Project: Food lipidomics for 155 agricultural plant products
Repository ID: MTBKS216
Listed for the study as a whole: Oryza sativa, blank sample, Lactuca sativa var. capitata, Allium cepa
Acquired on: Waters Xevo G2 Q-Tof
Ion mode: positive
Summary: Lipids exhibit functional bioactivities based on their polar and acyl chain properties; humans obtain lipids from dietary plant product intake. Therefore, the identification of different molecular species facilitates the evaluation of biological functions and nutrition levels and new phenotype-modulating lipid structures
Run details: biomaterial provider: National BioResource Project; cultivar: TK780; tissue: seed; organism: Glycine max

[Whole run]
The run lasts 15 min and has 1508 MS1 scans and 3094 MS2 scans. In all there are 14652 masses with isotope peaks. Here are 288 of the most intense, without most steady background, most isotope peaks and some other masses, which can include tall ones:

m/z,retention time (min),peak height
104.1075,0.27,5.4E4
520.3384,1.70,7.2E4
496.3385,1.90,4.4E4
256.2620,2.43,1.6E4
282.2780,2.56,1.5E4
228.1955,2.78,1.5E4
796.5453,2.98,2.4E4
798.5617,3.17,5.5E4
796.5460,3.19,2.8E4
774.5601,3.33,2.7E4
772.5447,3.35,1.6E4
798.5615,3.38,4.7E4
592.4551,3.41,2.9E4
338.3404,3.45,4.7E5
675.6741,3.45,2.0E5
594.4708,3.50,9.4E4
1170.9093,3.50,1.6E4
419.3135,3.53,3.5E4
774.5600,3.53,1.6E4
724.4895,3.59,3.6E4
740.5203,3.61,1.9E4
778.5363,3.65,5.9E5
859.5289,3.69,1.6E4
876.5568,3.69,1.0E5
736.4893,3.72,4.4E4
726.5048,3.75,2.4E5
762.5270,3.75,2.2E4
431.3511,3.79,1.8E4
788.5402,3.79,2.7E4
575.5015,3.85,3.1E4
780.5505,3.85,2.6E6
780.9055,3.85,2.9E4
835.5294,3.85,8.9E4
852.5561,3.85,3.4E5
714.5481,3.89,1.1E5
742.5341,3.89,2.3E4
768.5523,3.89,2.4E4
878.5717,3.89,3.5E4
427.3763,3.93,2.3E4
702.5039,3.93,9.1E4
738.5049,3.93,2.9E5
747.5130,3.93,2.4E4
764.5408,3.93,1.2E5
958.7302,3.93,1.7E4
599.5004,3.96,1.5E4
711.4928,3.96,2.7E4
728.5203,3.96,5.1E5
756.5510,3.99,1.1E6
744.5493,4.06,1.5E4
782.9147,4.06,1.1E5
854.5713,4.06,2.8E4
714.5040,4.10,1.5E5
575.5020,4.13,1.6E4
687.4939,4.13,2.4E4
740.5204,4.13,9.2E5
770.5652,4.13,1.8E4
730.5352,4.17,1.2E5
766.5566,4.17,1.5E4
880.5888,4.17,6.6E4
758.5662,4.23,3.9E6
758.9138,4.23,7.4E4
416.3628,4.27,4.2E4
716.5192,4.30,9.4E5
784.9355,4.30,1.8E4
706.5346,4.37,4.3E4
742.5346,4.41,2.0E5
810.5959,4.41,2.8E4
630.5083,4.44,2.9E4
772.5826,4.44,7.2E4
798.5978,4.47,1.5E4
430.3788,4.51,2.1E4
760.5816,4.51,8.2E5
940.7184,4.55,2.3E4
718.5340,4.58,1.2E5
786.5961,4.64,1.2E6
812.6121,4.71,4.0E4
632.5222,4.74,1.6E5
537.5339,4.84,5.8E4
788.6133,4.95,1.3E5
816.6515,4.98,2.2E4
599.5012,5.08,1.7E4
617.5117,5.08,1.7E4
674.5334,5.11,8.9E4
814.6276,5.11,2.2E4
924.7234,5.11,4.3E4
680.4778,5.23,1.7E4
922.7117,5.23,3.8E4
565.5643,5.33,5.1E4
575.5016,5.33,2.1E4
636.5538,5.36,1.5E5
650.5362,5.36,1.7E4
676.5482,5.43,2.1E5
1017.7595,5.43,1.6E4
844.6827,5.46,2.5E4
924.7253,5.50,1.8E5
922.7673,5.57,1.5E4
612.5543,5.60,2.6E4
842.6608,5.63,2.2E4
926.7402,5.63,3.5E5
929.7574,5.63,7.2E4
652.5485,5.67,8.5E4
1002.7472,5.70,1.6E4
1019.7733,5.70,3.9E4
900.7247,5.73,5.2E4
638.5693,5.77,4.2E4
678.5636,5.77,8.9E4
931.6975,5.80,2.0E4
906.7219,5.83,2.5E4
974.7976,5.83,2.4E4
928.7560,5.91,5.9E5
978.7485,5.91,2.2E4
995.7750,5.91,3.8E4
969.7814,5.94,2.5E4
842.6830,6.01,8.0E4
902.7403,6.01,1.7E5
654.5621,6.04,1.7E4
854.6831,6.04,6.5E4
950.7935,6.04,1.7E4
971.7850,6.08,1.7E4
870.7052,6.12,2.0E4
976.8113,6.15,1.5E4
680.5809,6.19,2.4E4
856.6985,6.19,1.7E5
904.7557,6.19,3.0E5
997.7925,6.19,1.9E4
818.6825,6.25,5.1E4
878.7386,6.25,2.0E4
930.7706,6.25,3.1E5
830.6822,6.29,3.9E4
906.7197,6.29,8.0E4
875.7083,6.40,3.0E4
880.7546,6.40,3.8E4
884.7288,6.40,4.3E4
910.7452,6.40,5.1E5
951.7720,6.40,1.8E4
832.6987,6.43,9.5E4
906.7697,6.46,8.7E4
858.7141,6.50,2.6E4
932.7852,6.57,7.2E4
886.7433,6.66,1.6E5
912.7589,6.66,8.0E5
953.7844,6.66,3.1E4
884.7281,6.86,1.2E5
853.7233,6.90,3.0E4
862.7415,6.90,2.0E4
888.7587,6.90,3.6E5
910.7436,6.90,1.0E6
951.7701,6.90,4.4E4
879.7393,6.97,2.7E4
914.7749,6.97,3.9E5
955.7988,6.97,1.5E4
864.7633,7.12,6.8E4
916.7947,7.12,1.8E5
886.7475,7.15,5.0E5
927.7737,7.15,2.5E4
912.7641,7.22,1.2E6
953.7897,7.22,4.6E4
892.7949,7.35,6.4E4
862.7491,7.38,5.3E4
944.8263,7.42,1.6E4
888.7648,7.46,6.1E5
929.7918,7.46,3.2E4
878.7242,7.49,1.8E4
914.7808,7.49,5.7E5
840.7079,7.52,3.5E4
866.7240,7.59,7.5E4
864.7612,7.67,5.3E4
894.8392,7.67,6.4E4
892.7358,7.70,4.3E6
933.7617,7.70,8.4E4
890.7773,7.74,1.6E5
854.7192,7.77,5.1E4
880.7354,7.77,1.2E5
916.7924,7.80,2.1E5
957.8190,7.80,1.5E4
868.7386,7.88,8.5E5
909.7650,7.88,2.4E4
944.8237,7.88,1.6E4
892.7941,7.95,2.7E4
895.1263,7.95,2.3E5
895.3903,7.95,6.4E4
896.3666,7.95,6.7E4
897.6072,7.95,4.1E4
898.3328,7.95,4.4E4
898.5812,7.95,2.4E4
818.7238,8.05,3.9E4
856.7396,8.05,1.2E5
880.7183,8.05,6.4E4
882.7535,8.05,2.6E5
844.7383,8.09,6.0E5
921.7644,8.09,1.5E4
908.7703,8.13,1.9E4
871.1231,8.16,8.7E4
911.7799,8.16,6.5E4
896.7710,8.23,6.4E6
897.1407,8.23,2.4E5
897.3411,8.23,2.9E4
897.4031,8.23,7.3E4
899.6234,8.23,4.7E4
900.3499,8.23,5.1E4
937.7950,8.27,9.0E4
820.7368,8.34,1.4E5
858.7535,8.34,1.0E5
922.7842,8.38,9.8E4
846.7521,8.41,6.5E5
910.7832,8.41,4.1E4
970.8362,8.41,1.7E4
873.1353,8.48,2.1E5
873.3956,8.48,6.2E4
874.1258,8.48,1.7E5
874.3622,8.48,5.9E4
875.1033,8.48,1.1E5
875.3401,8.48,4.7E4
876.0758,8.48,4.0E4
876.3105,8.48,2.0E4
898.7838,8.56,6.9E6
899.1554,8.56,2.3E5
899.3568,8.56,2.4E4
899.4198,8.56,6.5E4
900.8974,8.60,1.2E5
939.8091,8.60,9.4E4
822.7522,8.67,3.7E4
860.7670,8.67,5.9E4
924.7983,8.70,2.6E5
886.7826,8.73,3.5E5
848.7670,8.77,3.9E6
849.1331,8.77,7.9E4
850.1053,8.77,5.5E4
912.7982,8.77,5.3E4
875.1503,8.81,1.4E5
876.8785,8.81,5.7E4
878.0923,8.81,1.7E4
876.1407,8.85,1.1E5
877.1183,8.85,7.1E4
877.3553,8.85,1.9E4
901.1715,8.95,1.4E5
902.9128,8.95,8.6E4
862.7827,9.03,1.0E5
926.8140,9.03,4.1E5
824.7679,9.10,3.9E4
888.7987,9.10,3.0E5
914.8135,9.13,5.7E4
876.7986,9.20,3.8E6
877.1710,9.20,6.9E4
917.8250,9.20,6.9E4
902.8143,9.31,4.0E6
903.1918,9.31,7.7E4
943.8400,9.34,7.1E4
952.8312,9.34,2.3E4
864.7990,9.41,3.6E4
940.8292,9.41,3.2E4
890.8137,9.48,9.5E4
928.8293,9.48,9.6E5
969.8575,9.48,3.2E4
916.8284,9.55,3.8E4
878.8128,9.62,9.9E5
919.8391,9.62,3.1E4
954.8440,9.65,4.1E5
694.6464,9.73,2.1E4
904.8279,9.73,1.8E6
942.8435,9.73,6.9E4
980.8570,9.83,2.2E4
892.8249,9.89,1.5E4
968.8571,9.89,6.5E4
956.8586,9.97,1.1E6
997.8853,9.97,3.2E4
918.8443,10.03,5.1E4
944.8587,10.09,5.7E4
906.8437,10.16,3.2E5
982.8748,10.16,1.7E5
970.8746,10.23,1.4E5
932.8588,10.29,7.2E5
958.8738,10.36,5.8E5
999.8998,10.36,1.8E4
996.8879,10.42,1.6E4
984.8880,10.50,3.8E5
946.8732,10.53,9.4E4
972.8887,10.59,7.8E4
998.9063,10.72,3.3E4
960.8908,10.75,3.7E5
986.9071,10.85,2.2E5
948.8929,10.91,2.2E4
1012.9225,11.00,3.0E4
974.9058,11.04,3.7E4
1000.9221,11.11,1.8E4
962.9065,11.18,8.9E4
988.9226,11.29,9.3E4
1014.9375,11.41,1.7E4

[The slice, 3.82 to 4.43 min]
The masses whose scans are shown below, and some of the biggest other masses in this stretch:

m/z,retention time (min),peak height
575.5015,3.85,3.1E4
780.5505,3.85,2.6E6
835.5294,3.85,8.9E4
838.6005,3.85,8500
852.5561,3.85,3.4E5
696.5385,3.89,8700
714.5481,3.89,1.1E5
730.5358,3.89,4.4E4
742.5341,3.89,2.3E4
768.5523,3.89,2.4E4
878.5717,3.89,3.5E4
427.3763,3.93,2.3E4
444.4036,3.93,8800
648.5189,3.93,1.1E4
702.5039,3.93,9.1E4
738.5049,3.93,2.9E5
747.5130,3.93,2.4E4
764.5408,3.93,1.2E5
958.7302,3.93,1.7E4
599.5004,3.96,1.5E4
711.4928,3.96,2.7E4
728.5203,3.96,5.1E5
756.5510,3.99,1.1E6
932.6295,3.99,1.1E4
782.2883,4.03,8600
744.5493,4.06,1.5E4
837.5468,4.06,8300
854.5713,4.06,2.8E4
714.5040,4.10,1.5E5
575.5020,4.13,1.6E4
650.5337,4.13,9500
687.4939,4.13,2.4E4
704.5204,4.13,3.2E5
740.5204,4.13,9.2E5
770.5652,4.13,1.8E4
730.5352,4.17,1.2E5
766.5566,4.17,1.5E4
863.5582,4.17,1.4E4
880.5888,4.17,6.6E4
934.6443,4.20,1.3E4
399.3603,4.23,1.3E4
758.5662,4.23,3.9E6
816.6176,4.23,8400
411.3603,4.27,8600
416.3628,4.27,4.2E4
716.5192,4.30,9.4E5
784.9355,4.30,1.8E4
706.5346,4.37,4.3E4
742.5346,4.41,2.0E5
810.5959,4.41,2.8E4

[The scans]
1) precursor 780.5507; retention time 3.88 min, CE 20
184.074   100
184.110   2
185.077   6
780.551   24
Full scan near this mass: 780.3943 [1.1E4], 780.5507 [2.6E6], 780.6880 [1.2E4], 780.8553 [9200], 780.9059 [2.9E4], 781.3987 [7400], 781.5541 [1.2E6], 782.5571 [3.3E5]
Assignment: Ion C44H79NO8P+, likely [M+H]+ of C44H78NO8P; structure open. Estimated probability 0.99. Likely class: Glycerophospholipids.
Peak formulas, by exact mass: 780.551: C44H79NO8P+ precursor | 184.074: C5H15NO4P+

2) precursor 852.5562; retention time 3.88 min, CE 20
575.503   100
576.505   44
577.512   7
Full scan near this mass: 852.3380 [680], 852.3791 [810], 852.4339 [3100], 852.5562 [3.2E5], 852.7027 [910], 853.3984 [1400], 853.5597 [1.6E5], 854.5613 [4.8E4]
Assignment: Level 3: PI 34:2 | C43H79O13P | [M+NH4]+.
Peak formulas, by exact mass: 575.503: C37H67O4+

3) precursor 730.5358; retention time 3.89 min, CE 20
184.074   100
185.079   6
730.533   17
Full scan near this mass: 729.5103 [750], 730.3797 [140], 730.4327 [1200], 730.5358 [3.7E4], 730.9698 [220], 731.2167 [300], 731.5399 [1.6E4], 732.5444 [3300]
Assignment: Ion C40H77NO8P+, likely [M+H]+ of C40H76NO8P; structure open. Estimated probability 0.94. Likely class: Glycerophospholipids.
Peak formulas, by exact mass: 730.533: C40H77NO8P+ precursor | 184.074: C5H15NO4P+

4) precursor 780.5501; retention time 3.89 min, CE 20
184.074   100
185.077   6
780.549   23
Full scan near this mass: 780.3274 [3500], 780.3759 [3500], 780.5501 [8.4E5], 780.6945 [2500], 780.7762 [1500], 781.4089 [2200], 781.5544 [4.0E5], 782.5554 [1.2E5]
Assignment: Ion C44H79NO8P+, likely [M+H]+ of C44H78NO8P; structure open. Estimated probability 0.99. Likely class: Glycerophospholipids.
Peak formulas, by exact mass: 780.549: C44H79NO8P+ precursor | 184.074: C5H15NO4P+

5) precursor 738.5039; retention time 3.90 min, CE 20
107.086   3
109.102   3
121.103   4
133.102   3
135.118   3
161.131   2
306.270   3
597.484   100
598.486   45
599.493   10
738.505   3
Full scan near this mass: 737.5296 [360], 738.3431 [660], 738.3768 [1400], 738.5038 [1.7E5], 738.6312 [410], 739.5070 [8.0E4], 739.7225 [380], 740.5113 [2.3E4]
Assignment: phosphatidylethanolamine; PE 36:5; C41H72NO8P; [M+H]+.

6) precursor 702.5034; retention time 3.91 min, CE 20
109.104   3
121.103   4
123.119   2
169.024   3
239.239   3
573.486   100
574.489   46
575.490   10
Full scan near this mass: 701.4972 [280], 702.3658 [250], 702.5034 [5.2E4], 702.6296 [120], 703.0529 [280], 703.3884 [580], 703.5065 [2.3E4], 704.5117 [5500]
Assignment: Ion formula C38H73NO8P+; adduct and structure open. Estimated probability 0.95. Likely class: Glycerophospholipids.
Peak formulas, by exact mass: 573.486: C37H65O4+

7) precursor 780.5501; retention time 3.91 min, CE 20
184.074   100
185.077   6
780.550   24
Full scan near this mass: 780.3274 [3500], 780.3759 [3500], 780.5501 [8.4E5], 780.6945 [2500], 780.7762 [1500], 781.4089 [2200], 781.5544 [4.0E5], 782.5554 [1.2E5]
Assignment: Ion C44H79NO8P+, likely [M+H]+ of C44H78NO8P; structure open. Estimated probability 1.00. Likely class: Glycerophospholipids.
Peak formulas, by exact mass: 780.550: C44H79NO8P+ precursor | 184.074: C5H15NO4P+

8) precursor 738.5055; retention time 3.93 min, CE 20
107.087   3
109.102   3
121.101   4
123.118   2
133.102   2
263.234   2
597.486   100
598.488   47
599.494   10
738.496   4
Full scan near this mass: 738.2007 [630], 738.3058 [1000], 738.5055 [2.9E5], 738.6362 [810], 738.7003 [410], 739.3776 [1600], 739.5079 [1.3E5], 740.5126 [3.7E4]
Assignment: phosphatidylethanolamine; PE 36:5; C41H72NO8P; [M+H]+.

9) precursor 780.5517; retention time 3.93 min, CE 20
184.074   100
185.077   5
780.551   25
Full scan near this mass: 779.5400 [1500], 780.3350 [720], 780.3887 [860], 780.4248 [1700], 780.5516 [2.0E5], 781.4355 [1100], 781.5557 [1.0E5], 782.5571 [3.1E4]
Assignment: Ion C44H79NO8P+, likely [M+H]+ of C44H78NO8P; structure open. Estimated probability 0.95. Likely class: Glycerophospholipids.
Peak formulas, by exact mass: 780.551: C44H79NO8P+ precursor | 184.074: C5H15NO4P+

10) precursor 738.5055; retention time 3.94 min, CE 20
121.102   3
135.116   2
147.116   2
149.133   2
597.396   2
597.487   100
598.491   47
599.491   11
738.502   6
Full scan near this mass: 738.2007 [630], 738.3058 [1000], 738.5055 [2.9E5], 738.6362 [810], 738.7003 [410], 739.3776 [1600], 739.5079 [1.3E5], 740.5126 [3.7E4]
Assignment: PE 36:5, C41H72NO8P, [M+H]+; phosphatidylethanolamine by its class-specific fragments.

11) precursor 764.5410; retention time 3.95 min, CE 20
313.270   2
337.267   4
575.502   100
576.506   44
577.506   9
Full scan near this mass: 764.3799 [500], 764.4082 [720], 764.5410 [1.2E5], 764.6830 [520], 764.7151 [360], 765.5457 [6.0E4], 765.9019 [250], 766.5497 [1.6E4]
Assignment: phosphatidylglycerol (or its isomer BMP); PG 34:2; C40H75O10P; [M+NH4]+.
Peak formulas, by exact mass: 577.506: C33H69O7+ | 575.502: C37H67O4+

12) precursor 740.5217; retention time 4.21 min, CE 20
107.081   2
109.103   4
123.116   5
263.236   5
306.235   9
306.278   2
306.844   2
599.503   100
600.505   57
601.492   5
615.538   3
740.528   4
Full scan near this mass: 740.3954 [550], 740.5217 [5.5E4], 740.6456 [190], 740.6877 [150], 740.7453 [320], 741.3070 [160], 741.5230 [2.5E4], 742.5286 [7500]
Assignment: PE 36:4, C41H74NO8P, [M+H]+; phosphatidylethanolamine by its class-specific fragments.
Peak formulas, by exact mass: 740.528: C41H75NO8P+ precursor | 599.503: C39H67O4+ | 263.236: C18H31O+ | 123.116: C9H15+

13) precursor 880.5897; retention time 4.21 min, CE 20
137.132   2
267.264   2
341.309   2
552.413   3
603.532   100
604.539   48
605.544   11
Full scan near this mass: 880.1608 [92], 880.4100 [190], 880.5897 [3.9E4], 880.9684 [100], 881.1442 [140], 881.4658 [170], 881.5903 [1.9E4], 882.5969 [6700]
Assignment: phosphatidylinositol; PI 36:2; C45H83O13P; [M+NH4]+. Sum composition; the individual chains are not resolved.
Peak formulas, by exact mass: 603.532: C39H71O4+

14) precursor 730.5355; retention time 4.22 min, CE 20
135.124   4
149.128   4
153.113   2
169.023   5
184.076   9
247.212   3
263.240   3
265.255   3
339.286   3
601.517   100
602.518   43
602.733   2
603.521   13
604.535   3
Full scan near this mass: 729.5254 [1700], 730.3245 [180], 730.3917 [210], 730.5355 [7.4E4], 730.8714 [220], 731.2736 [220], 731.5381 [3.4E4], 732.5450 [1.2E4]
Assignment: Ion formula C40H77NO8P+; adduct and structure open. Estimated probability 0.90. Likely class: Glycerophospholipids.
Peak formulas, by exact mass: 601.517: C39H69O4+ | 184.076: C12H10NO+

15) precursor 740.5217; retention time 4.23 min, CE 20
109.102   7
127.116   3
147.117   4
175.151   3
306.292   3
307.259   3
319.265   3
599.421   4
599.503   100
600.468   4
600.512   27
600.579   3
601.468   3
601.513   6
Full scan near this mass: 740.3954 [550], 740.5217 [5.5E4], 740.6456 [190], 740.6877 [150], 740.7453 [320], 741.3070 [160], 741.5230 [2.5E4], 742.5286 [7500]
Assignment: Level 3: PE 36:4 | C41H74NO8P | [M+H]+.
Peak formulas, by exact mass: 600.512: C35H71NO4P+ | 599.503: C39H67O4+ | 147.117: C11H15+ | 109.102: C8H13+

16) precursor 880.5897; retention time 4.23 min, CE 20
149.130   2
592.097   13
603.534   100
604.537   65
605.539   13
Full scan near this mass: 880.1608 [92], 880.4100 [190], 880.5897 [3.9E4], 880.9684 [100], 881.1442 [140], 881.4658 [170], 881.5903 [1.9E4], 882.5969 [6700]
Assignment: Fragments are those of a phosphatidylinositol. Mass fits PI 36:2, C45H83O13P, as [M+NH4]+. Sum composition; the individual chains are not resolved.
Peak formulas, by exact mass: 603.534: C39H71O4+

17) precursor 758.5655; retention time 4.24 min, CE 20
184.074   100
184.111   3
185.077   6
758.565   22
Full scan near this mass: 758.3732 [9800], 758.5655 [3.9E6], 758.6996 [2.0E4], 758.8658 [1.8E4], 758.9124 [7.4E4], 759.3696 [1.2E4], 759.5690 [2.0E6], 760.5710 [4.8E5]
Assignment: Fragments are those of a phosphatidylcholine. Mass fits PC 34:2, C42H80NO8P, as [M+H]+.
Peak formulas, by exact mass: 758.565: C42H81NO8P+ precursor | 184.074: C5H15NO4P+

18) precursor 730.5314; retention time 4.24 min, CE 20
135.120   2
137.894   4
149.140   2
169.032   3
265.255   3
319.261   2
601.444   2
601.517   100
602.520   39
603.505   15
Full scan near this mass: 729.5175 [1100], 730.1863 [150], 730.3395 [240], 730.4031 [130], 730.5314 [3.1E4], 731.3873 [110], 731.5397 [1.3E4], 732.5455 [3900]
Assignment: Ion formula C40H77NO8P+; adduct and structure open. Estimated probability 0.90. Likely class: Glycerophospholipids.
Peak formulas, by exact mass: 601.517: C39H69O4+

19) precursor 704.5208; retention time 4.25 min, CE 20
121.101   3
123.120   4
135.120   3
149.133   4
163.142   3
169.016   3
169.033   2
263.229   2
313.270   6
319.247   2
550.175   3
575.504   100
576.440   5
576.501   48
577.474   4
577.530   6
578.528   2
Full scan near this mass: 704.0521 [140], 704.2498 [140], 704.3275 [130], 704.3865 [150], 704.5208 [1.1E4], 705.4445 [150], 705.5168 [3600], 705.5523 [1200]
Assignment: Ion formula C38H75NO8P+; adduct and structure open. Estimated probability 0.99. Likely class: Glycerophospholipids.
Peak formulas, by exact mass: 577.474: C36H66O3P+ | 576.501: C36H66NO4+ | 576.440: C31H63NO6P+ | 575.504: C37H67O4+ | 149.133: C11H17+

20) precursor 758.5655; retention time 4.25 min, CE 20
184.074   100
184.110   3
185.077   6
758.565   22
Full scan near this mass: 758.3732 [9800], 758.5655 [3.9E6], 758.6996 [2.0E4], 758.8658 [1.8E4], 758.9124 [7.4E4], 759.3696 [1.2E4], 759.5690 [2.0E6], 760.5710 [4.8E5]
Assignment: [M+H]+ of PC 34:2, C42H80NO8P (rule-based lipid annotation).
Peak formulas, by exact mass: 758.565: C42H81NO8P+ precursor | 184.074: C5H15NO4P+

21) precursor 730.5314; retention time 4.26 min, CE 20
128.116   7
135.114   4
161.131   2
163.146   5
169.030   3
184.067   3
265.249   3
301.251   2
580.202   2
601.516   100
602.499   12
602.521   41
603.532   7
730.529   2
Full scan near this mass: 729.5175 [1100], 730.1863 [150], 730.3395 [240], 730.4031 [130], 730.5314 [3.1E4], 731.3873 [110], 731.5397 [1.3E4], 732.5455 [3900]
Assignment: Ion formula C40H77NO8P+; adduct and structure open. Estimated probability 0.90. Likely class: Glycerophospholipids.
Peak formulas, by exact mass: 730.529: C40H77NO8P+ precursor | 603.532: C39H71O4+ | 601.516: C39H69O4+

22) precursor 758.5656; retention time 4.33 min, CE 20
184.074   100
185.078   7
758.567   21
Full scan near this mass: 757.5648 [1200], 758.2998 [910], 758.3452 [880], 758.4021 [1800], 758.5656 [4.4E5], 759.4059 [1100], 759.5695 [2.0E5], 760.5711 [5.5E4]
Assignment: Ion C42H81NO8P+, likely [M+H]+ of C42H80NO8P; structure open. Estimated probability 0.93. Likely class: Glycerophospholipids.
Peak formulas, by exact mass: 758.567: C42H81NO8P+ precursor | 184.074: C5H15NO4P+

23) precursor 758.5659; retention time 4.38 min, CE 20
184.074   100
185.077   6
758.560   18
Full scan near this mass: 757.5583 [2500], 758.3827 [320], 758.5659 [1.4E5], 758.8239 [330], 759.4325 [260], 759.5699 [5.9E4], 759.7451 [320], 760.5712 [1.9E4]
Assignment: Ion C42H81NO8P+, likely [M+H]+ of C42H80NO8P; structure open. Estimated probability 0.93. Likely class: Glycerophospholipids.
Peak formulas, by exact mass: 184.074: C5H15NO4P+

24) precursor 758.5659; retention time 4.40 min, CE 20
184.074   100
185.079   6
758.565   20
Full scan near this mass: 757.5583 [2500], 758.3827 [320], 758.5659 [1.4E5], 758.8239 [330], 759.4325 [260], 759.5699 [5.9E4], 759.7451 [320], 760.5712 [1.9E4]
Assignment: Ion C42H81NO8P+, likely [M+H]+ of C42H80NO8P; structure open. Estimated probability 0.93. Likely class: Glycerophospholipids.
Peak formulas, by exact mass: 758.565: C42H81NO8P+ precursor | 184.074: C5H15NO4P+

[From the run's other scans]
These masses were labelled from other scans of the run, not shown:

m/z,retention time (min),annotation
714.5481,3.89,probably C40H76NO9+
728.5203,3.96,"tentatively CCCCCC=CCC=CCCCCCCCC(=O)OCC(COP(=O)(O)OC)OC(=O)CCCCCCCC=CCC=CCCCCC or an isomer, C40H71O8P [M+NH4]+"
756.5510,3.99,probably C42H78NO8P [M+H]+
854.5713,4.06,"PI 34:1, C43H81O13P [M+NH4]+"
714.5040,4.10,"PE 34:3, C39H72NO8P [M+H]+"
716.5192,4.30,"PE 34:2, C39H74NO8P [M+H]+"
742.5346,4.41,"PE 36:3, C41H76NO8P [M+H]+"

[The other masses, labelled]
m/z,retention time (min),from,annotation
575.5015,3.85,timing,probably an in-source fragment of the molecule that gives 852.5561 (PI 34:2)
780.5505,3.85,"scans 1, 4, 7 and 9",probably C44H78NO8P [M+H]+
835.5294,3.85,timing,probably [M+H]+ of the molecule that gives 852.5561 (PI 34:2)
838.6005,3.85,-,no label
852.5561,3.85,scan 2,"PI 34:2, C43H79O13P [M+NH4]+"
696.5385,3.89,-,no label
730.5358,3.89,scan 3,probably C40H76NO8P [M+H]+
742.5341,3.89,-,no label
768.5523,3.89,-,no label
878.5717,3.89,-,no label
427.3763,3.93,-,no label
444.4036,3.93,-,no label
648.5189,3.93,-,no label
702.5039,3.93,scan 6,C38H73NO8P+
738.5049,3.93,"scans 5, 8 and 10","PE 36:5, C41H72NO8P [M+H]+"
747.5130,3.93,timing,probably [M+H]+ of the molecule that gives 764.5408 (PG 34:2 or its isomer BMP)
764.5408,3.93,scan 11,"PG 34:2 or its isomer BMP, C40H75O10P [M+NH4]+"
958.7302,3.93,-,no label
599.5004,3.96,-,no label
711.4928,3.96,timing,probably [M+H]+ of the molecule that gives 728.5203 (C40H71O8P)
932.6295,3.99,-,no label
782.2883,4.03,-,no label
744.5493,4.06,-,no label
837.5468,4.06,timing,probably [M+H]+ of the molecule that gives 854.5713 (PI 34:1)
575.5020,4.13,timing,probably an in-source fragment of the molecule that gives 704.5204 (C38H75NO8P+)
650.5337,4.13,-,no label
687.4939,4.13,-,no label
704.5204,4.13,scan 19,C38H75NO8P+
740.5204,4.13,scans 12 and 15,"PE 36:4, C41H74NO8P [M+H]+"
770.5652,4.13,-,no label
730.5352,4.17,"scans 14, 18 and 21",C40H77NO8P+
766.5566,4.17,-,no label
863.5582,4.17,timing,probably [M+H]+ of the molecule that gives 880.5888 (PI 36:2)
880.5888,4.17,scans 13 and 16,"PI 36:2, C45H83O13P [M+NH4]+"
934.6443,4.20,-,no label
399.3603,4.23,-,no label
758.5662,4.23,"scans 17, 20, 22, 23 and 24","PC 34:2, C42H80NO8P [M+H]+"
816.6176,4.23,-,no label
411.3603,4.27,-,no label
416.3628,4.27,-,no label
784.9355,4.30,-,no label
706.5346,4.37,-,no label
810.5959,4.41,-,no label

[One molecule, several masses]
- At 3.85 min, 3 masses probably come from one molecule, PI 34:2 (C43H79O13P): 852.5561 [M+NH4]+, 835.5294 [M+H]+ and 575.5015 fragment.
- At 3.93 min, 2 masses probably come from one molecule, PG 34:2 or its isomer BMP (C40H75O10P): 764.5408 [M+NH4]+ and 747.5130 [M+H]+.
- At 3.96 min, 2 masses probably come from one molecule, tentatively CCCCCC=CCC=CCCCCCCCC(=O)OCC(COP(=O)(O)OC)OC(=O)CCCCCCCC=CCC=CCCCCC or an isomer (C40H71O8P): 728.5203 [M+NH4]+ and 711.4928 [M+H]+.
- At 4.06 min, 2 masses probably come from one molecule, PI 34:1 (C43H81O13P): 854.5713 [M+NH4]+ and 837.5468 [M+H]+.
- At 4.17 min, 2 masses probably come from one molecule, PI 36:2 (C45H83O13P): 880.5888 [M+NH4]+ and 863.5582 [M+H]+.